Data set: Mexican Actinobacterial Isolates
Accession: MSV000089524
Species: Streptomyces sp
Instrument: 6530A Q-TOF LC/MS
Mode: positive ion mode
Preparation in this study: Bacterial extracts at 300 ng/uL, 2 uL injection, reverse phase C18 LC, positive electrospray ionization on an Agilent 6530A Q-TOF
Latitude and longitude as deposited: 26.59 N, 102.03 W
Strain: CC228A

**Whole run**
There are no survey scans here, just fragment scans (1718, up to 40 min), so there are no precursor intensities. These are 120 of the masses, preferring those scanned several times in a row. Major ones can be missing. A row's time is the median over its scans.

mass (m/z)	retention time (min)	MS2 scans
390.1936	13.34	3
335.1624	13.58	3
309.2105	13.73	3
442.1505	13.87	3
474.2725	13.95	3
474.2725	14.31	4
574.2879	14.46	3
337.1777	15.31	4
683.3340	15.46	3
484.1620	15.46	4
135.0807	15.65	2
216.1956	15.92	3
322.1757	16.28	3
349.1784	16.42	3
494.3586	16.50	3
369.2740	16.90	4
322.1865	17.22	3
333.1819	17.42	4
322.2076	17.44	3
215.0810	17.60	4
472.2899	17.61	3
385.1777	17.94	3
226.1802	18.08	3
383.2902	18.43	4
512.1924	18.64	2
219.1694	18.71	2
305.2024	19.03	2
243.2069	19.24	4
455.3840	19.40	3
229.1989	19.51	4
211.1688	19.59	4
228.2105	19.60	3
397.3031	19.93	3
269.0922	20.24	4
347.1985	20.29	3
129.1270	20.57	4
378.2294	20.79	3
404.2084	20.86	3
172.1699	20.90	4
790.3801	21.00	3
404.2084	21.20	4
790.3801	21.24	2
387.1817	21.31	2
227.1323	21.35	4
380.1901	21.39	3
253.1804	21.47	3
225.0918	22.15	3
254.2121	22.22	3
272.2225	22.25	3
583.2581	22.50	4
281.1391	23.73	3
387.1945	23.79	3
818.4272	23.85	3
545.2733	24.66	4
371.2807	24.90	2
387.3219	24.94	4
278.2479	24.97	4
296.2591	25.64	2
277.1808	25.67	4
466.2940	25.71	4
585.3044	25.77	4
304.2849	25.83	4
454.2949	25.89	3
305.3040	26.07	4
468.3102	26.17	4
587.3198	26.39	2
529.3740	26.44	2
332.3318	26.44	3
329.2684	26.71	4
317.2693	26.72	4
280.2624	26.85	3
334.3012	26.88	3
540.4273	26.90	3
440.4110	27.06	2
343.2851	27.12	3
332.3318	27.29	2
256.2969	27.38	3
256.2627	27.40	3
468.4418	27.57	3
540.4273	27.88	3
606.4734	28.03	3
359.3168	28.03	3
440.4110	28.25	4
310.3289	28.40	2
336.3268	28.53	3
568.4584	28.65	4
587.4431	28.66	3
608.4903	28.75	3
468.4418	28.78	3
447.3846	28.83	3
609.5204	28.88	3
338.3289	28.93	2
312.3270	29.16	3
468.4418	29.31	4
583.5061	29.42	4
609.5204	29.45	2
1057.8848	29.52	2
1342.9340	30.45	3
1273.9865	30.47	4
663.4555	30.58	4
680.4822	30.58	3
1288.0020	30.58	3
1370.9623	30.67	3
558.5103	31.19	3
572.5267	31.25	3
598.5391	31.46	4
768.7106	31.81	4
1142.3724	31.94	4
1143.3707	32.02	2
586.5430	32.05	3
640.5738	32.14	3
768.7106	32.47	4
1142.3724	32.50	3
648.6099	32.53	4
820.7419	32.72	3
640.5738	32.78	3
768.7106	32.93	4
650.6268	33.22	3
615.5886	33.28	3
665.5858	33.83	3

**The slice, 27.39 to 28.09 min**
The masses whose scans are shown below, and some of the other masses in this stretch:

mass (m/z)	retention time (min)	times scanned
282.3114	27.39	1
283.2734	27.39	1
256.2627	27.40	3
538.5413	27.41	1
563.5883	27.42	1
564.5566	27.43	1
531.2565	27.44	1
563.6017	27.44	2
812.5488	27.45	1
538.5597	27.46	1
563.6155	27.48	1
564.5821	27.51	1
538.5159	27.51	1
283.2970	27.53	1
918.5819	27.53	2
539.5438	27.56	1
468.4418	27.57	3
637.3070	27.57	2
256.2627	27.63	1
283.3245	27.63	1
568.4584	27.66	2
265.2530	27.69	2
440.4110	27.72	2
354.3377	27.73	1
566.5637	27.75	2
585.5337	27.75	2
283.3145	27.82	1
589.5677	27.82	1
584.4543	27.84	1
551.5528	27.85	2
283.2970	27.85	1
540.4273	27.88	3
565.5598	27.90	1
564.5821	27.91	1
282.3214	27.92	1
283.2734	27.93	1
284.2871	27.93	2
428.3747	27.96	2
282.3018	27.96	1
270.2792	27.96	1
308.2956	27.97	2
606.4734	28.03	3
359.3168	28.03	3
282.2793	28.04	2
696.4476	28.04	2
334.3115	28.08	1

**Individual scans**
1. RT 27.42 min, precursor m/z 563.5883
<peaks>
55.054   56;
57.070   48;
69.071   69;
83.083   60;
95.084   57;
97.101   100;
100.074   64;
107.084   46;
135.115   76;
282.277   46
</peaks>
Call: Fragments with one fitting formula: 97.101 C7H13+, 69.071 C5H9+, 57.070 C4H9+, 55.054 C4H7+. Candidate ion formulas, none certain: C37H75N2O+, score 0.18. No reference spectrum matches.

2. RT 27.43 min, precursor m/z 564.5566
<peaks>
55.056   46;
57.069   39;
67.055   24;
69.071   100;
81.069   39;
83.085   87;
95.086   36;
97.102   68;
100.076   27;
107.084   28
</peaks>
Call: Fragments with one fitting formula: 97.102 C7H13+, 83.085 C6H11+, 69.071 C5H9+, 57.069 C4H9+, 55.056 C4H7+. Candidate ion formulas, none certain: C40H70N+, score 0.12. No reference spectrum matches.

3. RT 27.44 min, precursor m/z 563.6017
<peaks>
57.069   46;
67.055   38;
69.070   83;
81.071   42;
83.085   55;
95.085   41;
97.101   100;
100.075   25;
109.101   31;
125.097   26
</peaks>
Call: Fragments with one fitting formula: 97.101 C7H13+, 83.085 C6H11+, 81.071 C6H9+, 69.070 C5H9+, 67.055 C5H7+, 57.069 C4H9+. Formula: undetermined. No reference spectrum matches.

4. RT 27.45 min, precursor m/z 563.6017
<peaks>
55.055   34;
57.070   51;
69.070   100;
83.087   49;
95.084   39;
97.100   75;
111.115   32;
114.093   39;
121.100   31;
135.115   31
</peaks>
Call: Fragments with one fitting formula: 111.115 C8H15+, 97.100 C7H13+, 83.087 C6H11+, 69.070 C5H9+, 57.070 C4H9+, 55.055 C4H7+. Formula: undetermined. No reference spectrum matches.

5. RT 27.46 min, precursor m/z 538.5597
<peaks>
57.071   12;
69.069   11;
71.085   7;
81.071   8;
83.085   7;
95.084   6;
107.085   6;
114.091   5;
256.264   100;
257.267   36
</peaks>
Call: Fragments with one fitting formula: 83.085 C6H11+, 81.071 C6H9+, 71.085 C5H11+, 69.069 C5H9+, 57.071 C4H9+. Formula: undetermined. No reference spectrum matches.

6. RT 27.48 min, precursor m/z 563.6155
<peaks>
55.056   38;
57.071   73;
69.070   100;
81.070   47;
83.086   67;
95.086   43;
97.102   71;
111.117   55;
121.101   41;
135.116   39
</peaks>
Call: Fragments with one fitting formula: 111.117 C8H15+, 97.102 C7H13+, 95.086 C7H11+, 83.086 C6H11+, 81.070 C6H9+, 69.070 C5H9+, 57.071 C4H9+, 55.056 C4H7+. Formula: undetermined. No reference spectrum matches.

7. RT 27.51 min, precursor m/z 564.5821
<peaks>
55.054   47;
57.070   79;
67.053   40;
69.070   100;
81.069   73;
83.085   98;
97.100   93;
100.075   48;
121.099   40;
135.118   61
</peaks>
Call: Fragments with one fitting formula: 135.118 C10H15+, 97.100 C7H13+, 83.085 C6H11+, 69.070 C5H9+, 57.070 C4H9+, 55.054 C4H7+. Candidate ion formulas, none certain: C36H74N3O+, score 0.09. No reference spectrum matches.

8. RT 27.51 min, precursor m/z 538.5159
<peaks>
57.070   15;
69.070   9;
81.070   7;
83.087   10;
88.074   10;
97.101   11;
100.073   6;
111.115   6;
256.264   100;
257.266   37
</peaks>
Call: Fragments with one fitting formula: 111.115 C8H15+, 97.101 C7H13+, 88.074 C4H10NO+, 83.087 C6H11+, 69.070 C5H9+, 57.070 C4H9+. Formula: undetermined. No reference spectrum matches.

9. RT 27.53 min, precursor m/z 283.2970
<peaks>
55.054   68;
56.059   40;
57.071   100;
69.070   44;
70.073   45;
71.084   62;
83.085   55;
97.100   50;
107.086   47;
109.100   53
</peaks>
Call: Fragments with one fitting formula: 97.100 C7H13+, 83.085 C6H11+, 71.084 C5H11+, 69.070 C5H9+, 57.071 C4H9+, 55.054 C4H7+. Formula: undetermined. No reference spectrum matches.

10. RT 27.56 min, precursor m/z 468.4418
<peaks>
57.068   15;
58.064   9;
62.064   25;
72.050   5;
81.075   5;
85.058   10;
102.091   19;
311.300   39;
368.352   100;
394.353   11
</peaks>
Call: Fragments with one fitting formula: 58.064 C3H8N+, 57.068 C4H9+. Formula: undetermined. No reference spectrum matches.

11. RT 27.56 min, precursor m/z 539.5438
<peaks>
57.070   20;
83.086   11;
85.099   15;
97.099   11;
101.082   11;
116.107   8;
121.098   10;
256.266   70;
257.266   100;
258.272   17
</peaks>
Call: Fragments with one fitting formula: 97.099 C7H13+, 85.099 C6H13+, 83.086 C6H11+, 57.070 C4H9+. Formula: undetermined. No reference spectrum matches.

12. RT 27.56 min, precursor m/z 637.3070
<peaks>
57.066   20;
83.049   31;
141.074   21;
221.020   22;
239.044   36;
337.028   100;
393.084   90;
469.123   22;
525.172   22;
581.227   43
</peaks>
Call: [M+Na]+ of C23H46N6O13; a weak lead is Neomycin, NCC1OC(OC2C(CO)OC(OC3C(O)C(N)CC(N)C3OC3OC(CN)C(O)C(O)C3N)C2O)C(N)C(O)C1O or something close to it.
Fragment ions:
- 83.049 C5H7O+
- 525.172 C15H30N6NaO13+

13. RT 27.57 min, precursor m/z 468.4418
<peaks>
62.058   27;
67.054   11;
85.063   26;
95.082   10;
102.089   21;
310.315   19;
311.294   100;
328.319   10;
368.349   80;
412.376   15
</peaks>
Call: [M+H]+ of C29H57NO3; a weak lead is CCCCCCCCCCCCCCCCCC(=O)OCCN1C(C)(C)CC(O)CC1(C)C or something close to it.
Fragment ions:
- 62.058 C2H8NO+
- 67.054 C5H7+
- 85.063 C5H9O+
- 311.294 C20H39O2+
- 328.319 C20H42NO2+
- 368.349 C23H46NO2+
- 412.376 C25H50NO3+ (C4H8 lost)
Structure candidates for C29H57NO3 [M+H]+, most likely first:
- CCCCCCCCCCCCCCCCCC(=O)OCCN1C(C)(C)CC(O)CC1(C)C, p=0.40
- not listed, p=0.60

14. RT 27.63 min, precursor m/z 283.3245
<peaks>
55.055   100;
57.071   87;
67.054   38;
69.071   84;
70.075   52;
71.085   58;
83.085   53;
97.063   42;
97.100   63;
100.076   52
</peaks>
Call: Fragments with one fitting formula: 83.085 C6H11+, 71.085 C5H11+, 69.071 C5H9+, 57.071 C4H9+, 55.055 C4H7+. Formula: undetermined. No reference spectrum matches.

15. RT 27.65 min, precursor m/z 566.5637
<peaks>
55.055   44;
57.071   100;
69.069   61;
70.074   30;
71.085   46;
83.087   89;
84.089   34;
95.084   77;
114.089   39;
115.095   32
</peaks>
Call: Candidate ion formulas, none certain: C40H72N+, score 0.54. If C40H72N+: fragments: 95.084 C7H11+, 83.087 C6H11+, 71.085 C5H11+, 69.069 C5H9+, 57.071 C4H9+, 55.055 C4H7+. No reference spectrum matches.

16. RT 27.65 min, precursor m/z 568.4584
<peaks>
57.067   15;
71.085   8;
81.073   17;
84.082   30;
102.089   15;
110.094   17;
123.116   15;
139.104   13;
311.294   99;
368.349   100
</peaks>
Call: Ion C33H62NO6+, likely [M+H]+ of C33H61NO6; structure open.
Fragment ions:
- 71.085 C5H11+
- 84.082 C5H10N+
- 123.116 C9H15+
- 311.294 C20H39O2+
- 368.349 C23H46NO2+
Structure candidates for C33H61NO6 [M+H]+, most likely first:
- CCCCCCCCCCCCCCCCCC(=O)OCCN1C(C)(C)CC(OC(=O)CCC(=O)O)CC1(C)C (in silico), p=0.22
- not listed, p=0.78

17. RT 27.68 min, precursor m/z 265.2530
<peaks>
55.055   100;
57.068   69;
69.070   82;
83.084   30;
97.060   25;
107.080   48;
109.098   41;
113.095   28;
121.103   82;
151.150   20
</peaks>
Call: Ion C18H33O+, likely [M+H]+ of C18H32O; structure open.
Fragment ions:
- 55.055 C4H7+
- 69.070 C5H9+
- 83.084 C6H11+
- 113.095 C7H13O+
- 121.103 C9H13+
- 151.150 C11H19+

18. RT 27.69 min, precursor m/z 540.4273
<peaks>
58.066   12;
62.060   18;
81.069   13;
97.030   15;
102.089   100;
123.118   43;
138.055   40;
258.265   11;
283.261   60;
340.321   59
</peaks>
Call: Ion C31H58NO6+, likely [M+H]+ of C31H57NO6; structure open.
Fragment ions:
- 58.066 C3H8N+
- 62.060 C2H8NO+
- 81.069 C6H9+
- 97.030 C5H5O2+
- 123.118 C9H15+
- 138.055 C7H8NO2+
- 283.261 C18H35O2+
- 340.321 C21H42NO2+
Structure candidates for C31H57NO6 [M+H]+, most likely first:
- CCCCCCCCCCCCCCCC(=O)OCCN1C(C)(C)CC(OC(=O)CCC(=O)O)CC1(C)C (in silico), p=0.18
- not listed, p=0.82

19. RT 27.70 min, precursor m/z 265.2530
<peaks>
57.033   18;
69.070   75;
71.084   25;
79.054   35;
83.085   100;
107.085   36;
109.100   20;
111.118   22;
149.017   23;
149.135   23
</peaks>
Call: Likely the lipid FA 18:1 (C18H34O2, [M+H-H2O]+).
Fragment ions:
- 57.033 C3H5O+
- 69.070 C5H9+
- 71.084 C5H11+
- 79.054 C6H7+
- 83.085 C6H11+
- 107.085 C8H11+
- 109.100 C8H13+
- 111.118 C8H15+

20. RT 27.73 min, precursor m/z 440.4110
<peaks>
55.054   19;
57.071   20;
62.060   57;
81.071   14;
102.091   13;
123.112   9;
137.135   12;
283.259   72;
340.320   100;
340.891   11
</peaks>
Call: Ion C27H54NO3+, likely [M+H]+ of C27H53NO3; structure open.
Fragment ions:
- 55.054 C4H7+
- 57.071 C4H9+
- 62.060 C2H8NO+
- 81.071 C6H9+
- 102.091 C5H12NO+
- 340.320 C21H42NO2+
Structure candidates for C27H53NO3 [M+H]+, most likely first:
- CCCCCCCCCCCCCCCC(=O)OCCN1C(C)(C)CC(O)CC1(C)C (in silico), p=0.20
- not listed, p=0.80

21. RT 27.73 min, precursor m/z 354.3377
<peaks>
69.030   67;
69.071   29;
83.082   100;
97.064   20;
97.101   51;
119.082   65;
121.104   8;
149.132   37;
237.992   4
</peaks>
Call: Tentative composition C22H44NO2+. Some main peaks are unassigned, so the spectrum may be mixed.

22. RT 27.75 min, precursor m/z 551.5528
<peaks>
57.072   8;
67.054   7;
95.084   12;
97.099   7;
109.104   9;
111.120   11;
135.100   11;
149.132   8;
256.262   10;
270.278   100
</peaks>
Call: Ion C35H71N2O2+, likely [M+H]+ of C35H70N2O2; structure open. A better scan would help confirm this.
Fragment ions:
- 57.072 C4H9+
- 67.054 C5H7+
- 149.132 C11H17+
- 256.262 C16H34NO+
- 270.278 C17H36NO+
Structure candidates for C35H70N2O2 [M+H]+, most likely first:
- N-[(heptadecanoylamino)methyl]heptadecanamide, CCCCCCCCCCCCCCCCC(=O)NCNC(=O)CCCCCCCCCCCCCCCC, p=0.20
- not listed, p=0.80

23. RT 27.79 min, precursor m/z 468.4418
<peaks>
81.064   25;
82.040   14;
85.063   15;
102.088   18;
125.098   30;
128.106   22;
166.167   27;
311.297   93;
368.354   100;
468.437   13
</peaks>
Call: Tentative composition C29H58NO3+.
Fragment ions:
- 85.063 C5H9O+
- 125.098 C8H13O+
- 128.106 C7H14NO+
- 311.297 C20H39O2+
- 368.354 C23H46NO2+
- 468.437 C29H58NO3+ precursor
Structure candidates for C29H57NO3 [M+H]+, most likely first:
- CCCCCCCCCCCCCCCCCC(=O)OCCN1C(C)(C)CC(O)CC1(C)C, p=0.13
- not listed, p=0.87

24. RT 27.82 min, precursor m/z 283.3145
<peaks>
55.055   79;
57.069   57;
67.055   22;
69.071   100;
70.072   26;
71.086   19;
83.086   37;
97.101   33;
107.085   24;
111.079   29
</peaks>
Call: Fragments with one fitting formula: 83.086 C6H11+, 71.086 C5H11+, 69.071 C5H9+, 57.069 C4H9+, 55.055 C4H7+. Candidate ion formulas, none certain: C18H39N2+, score 0.08. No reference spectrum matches.

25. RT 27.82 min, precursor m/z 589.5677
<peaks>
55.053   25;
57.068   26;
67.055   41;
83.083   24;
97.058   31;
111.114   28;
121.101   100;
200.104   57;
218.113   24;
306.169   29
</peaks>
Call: Fragments with one fitting formula: 67.055 C5H7+, 57.068 C4H9+, 55.053 C4H7+. Formula: undetermined. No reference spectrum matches.

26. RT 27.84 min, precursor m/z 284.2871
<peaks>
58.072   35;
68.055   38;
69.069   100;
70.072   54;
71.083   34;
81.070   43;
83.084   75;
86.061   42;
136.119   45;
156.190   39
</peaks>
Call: Fragments with one fitting formula: 83.084 C6H11+, 69.069 C5H9+. Formula: undetermined. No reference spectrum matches.

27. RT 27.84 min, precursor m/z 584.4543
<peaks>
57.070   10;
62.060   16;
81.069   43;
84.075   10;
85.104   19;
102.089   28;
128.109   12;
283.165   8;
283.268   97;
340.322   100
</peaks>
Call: Tentative composition C33H62NO7+.
Fragment ions:
- 57.070 C4H9+
- 62.060 C2H8NO+
- 81.069 C6H9+
- 128.109 C7H14NO+
- 340.322 C21H42NO2+

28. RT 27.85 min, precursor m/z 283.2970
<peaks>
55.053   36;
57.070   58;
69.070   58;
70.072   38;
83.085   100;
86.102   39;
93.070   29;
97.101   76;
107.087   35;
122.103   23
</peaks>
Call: Fragments with one fitting formula: 97.101 C7H13+, 83.085 C6H11+, 69.070 C5H9+, 57.070 C4H9+, 55.053 C4H7+. Formula: undetermined. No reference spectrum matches.

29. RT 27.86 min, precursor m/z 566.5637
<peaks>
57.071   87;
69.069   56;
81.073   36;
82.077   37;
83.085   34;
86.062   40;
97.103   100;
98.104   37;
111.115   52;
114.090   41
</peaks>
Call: Candidate ion formulas, none certain: C40H72N+, score 0.54. If C40H72N+: assigned product ions: 111.115 C8H15+, 97.103 C7H13+, 83.085 C6H11+, 69.069 C5H9+, 57.071 C4H9+. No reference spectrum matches.

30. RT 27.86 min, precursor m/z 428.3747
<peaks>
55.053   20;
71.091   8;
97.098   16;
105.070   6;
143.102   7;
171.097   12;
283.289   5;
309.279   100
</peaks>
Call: Tentative composition C25H50NO4+.
Fragment ions:
- 55.053 C4H7+
- 105.070 C8H9+
- 309.279 C20H37O2+

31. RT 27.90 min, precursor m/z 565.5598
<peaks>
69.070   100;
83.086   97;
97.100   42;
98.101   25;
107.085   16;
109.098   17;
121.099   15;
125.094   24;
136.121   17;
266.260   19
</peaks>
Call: Fragments with one fitting formula: 97.100 C7H13+, 83.086 C6H11+, 69.070 C5H9+. Formula: undetermined. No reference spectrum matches.

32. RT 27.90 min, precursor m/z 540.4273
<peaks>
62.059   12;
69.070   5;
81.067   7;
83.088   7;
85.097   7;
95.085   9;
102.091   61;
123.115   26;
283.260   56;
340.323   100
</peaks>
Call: Ion C31H58NO6+, likely [M+H]+ of C31H57NO6; structure open.
Fragment ions:
- 62.059 C2H8NO+
- 69.070 C5H9+
- 95.085 C7H11+
- 102.091 C5H12NO+
- 123.115 C9H15+
- 283.260 C18H35O2+
- 340.323 C21H42NO2+
Structure candidates for C31H57NO6 [M+H]+, most likely first:
- CCCCCCCCCCCCCCCC(=O)OCCN1C(C)(C)CC(OC(=O)CCC(=O)O)CC1(C)C (in silico), p=0.18
- not listed, p=0.82

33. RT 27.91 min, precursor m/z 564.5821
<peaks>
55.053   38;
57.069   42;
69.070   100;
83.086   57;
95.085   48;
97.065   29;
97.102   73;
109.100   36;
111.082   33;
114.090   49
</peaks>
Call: Fragments with one fitting formula: 111.082 C7H11O+, 97.102 C7H13+, 83.086 C6H11+, 69.070 C5H9+, 57.069 C4H9+, 55.053 C4H7+. Candidate ion formulas, none certain: C36H74N3O+, score 0.10. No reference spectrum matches.

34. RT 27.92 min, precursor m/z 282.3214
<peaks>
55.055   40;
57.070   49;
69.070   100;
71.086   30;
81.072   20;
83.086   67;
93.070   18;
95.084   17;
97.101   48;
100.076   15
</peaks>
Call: Fragments with one fitting formula: 81.072 C6H9+, 71.086 C5H11+, 69.070 C5H9+, 57.070 C4H9+, 55.055 C4H7+. Formula: undetermined. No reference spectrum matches.

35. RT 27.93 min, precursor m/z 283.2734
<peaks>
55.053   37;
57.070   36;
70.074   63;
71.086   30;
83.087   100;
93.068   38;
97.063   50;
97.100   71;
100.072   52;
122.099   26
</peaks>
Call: Fragments with one fitting formula: 97.100 C7H13+, 83.087 C6H11+, 71.086 C5H11+, 57.070 C4H9+, 55.053 C4H7+. Formula: undetermined. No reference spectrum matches.

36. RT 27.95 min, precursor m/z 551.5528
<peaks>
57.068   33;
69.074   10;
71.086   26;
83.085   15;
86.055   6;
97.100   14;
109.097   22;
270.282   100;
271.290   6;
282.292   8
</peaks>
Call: Tentative composition C35H71N2O2+.
Fragment ions:
- 57.068 C4H9+
- 71.086 C5H11+
- 83.085 C6H11+
- 97.100 C7H13+
- 270.282 C17H36NO+

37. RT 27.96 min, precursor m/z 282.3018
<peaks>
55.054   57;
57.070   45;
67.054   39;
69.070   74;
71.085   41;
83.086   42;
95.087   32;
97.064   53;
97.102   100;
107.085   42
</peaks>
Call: Fragments with one fitting formula: 71.085 C5H11+, 69.070 C5H9+, 57.070 C4H9+, 55.054 C4H7+. Formula: undetermined. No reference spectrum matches.

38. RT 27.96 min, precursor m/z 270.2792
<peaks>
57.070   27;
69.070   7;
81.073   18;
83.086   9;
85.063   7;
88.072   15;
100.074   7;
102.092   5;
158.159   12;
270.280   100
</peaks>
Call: Ion C17H36NO+, likely [M+H]+ of C17H35NO; structure open.
Fragment ions:
- 57.070 C4H9+
- 69.070 C5H9+
- 83.086 C6H11+
- 85.063 C5H9O+
- 100.074 C5H10NO+
- 102.092 C5H12NO+
- 270.280 C17H36NO+ precursor
Structure candidates for C17H35NO [M+H]+, most likely first:
- Heptadecanamide, CCCCCCCCCCCCCCCCC(N)=O, p=0.35
- not listed, p=0.65

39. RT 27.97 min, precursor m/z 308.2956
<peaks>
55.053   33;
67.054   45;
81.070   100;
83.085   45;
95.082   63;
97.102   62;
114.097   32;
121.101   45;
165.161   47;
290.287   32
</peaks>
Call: Tentative composition C20H38NO+.
Fragment ions:
- 55.053 C4H7+
- 67.054 C5H7+
- 81.070 C6H9+
- 83.085 C6H11+
- 97.102 C7H13+
- 121.101 C9H13+
- 290.287 C20H36N+ (H2O lost)

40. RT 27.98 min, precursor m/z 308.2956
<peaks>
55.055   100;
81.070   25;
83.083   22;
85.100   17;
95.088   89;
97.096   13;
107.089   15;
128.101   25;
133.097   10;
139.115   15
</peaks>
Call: Ion formula C20H38NO+; adduct and structure open. Some main peaks are unassigned, so the spectrum may be mixed.

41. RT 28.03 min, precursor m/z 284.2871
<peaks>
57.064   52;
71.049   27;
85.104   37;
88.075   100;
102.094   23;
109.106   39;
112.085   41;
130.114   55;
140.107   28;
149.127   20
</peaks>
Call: Tentative composition C18H36NO+. The selected precursor is its M+2 isotope peak.

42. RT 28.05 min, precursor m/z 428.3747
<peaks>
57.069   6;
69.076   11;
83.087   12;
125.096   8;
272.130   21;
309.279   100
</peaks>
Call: Tentative composition C25H50NO4+.
Fragment ions:
- 57.069 C4H9+
- 83.087 C6H11+
- 125.096 C8H13O+
- 309.279 C20H37O2+

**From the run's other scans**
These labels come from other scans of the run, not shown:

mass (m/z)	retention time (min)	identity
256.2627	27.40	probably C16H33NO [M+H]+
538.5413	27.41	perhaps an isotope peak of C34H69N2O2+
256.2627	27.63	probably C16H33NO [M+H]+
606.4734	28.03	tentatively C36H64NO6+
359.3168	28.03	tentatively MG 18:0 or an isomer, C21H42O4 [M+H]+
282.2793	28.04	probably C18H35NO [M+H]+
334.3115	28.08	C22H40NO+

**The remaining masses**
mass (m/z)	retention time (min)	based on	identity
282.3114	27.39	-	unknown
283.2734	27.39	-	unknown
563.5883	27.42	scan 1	unknown
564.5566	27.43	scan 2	unknown
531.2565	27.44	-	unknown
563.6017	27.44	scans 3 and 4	unknown
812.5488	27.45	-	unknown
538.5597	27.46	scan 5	unknown
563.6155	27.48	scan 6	unknown
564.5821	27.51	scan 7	unknown
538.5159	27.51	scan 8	unknown
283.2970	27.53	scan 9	unknown
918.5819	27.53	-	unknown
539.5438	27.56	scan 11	unknown
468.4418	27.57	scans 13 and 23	tentatively CCCCCCCCCCCCCCCCCC(=O)OCCN1C(C)(C)CC(O)CC1(C)C or an isomer, C29H57NO3 [M+H]+, usually a lab contaminant
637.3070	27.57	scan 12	tentatively Neomycin or an isomer, C23H46N6O13 [M+Na]+
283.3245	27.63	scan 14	unknown
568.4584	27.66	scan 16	probably C33H61NO6 [M+H]+
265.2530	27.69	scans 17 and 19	likely FA 18:1, C18H34O2 [M+H-H2O]+
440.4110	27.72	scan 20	probably C27H53NO3 [M+H]+
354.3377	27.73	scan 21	tentatively C22H44NO2+ (the spectrum may be mixed)
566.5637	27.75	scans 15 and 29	unknown
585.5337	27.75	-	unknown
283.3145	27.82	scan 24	unknown
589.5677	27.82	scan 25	unknown
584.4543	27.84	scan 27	tentatively C33H62NO7+
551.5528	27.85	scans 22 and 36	probably C35H70N2O2 [M+H]+
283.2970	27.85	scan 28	unknown
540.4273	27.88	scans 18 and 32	probably C31H57NO6 [M+H]+
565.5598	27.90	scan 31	unknown
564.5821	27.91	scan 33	unknown
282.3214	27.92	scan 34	unknown
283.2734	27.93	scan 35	unknown
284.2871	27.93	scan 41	perhaps an isotope peak of C18H36NO+
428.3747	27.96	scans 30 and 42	tentatively C25H50NO4+
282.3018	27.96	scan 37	unknown
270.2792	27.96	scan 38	probably C17H35NO [M+H]+
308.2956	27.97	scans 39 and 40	tentatively C20H38NO+
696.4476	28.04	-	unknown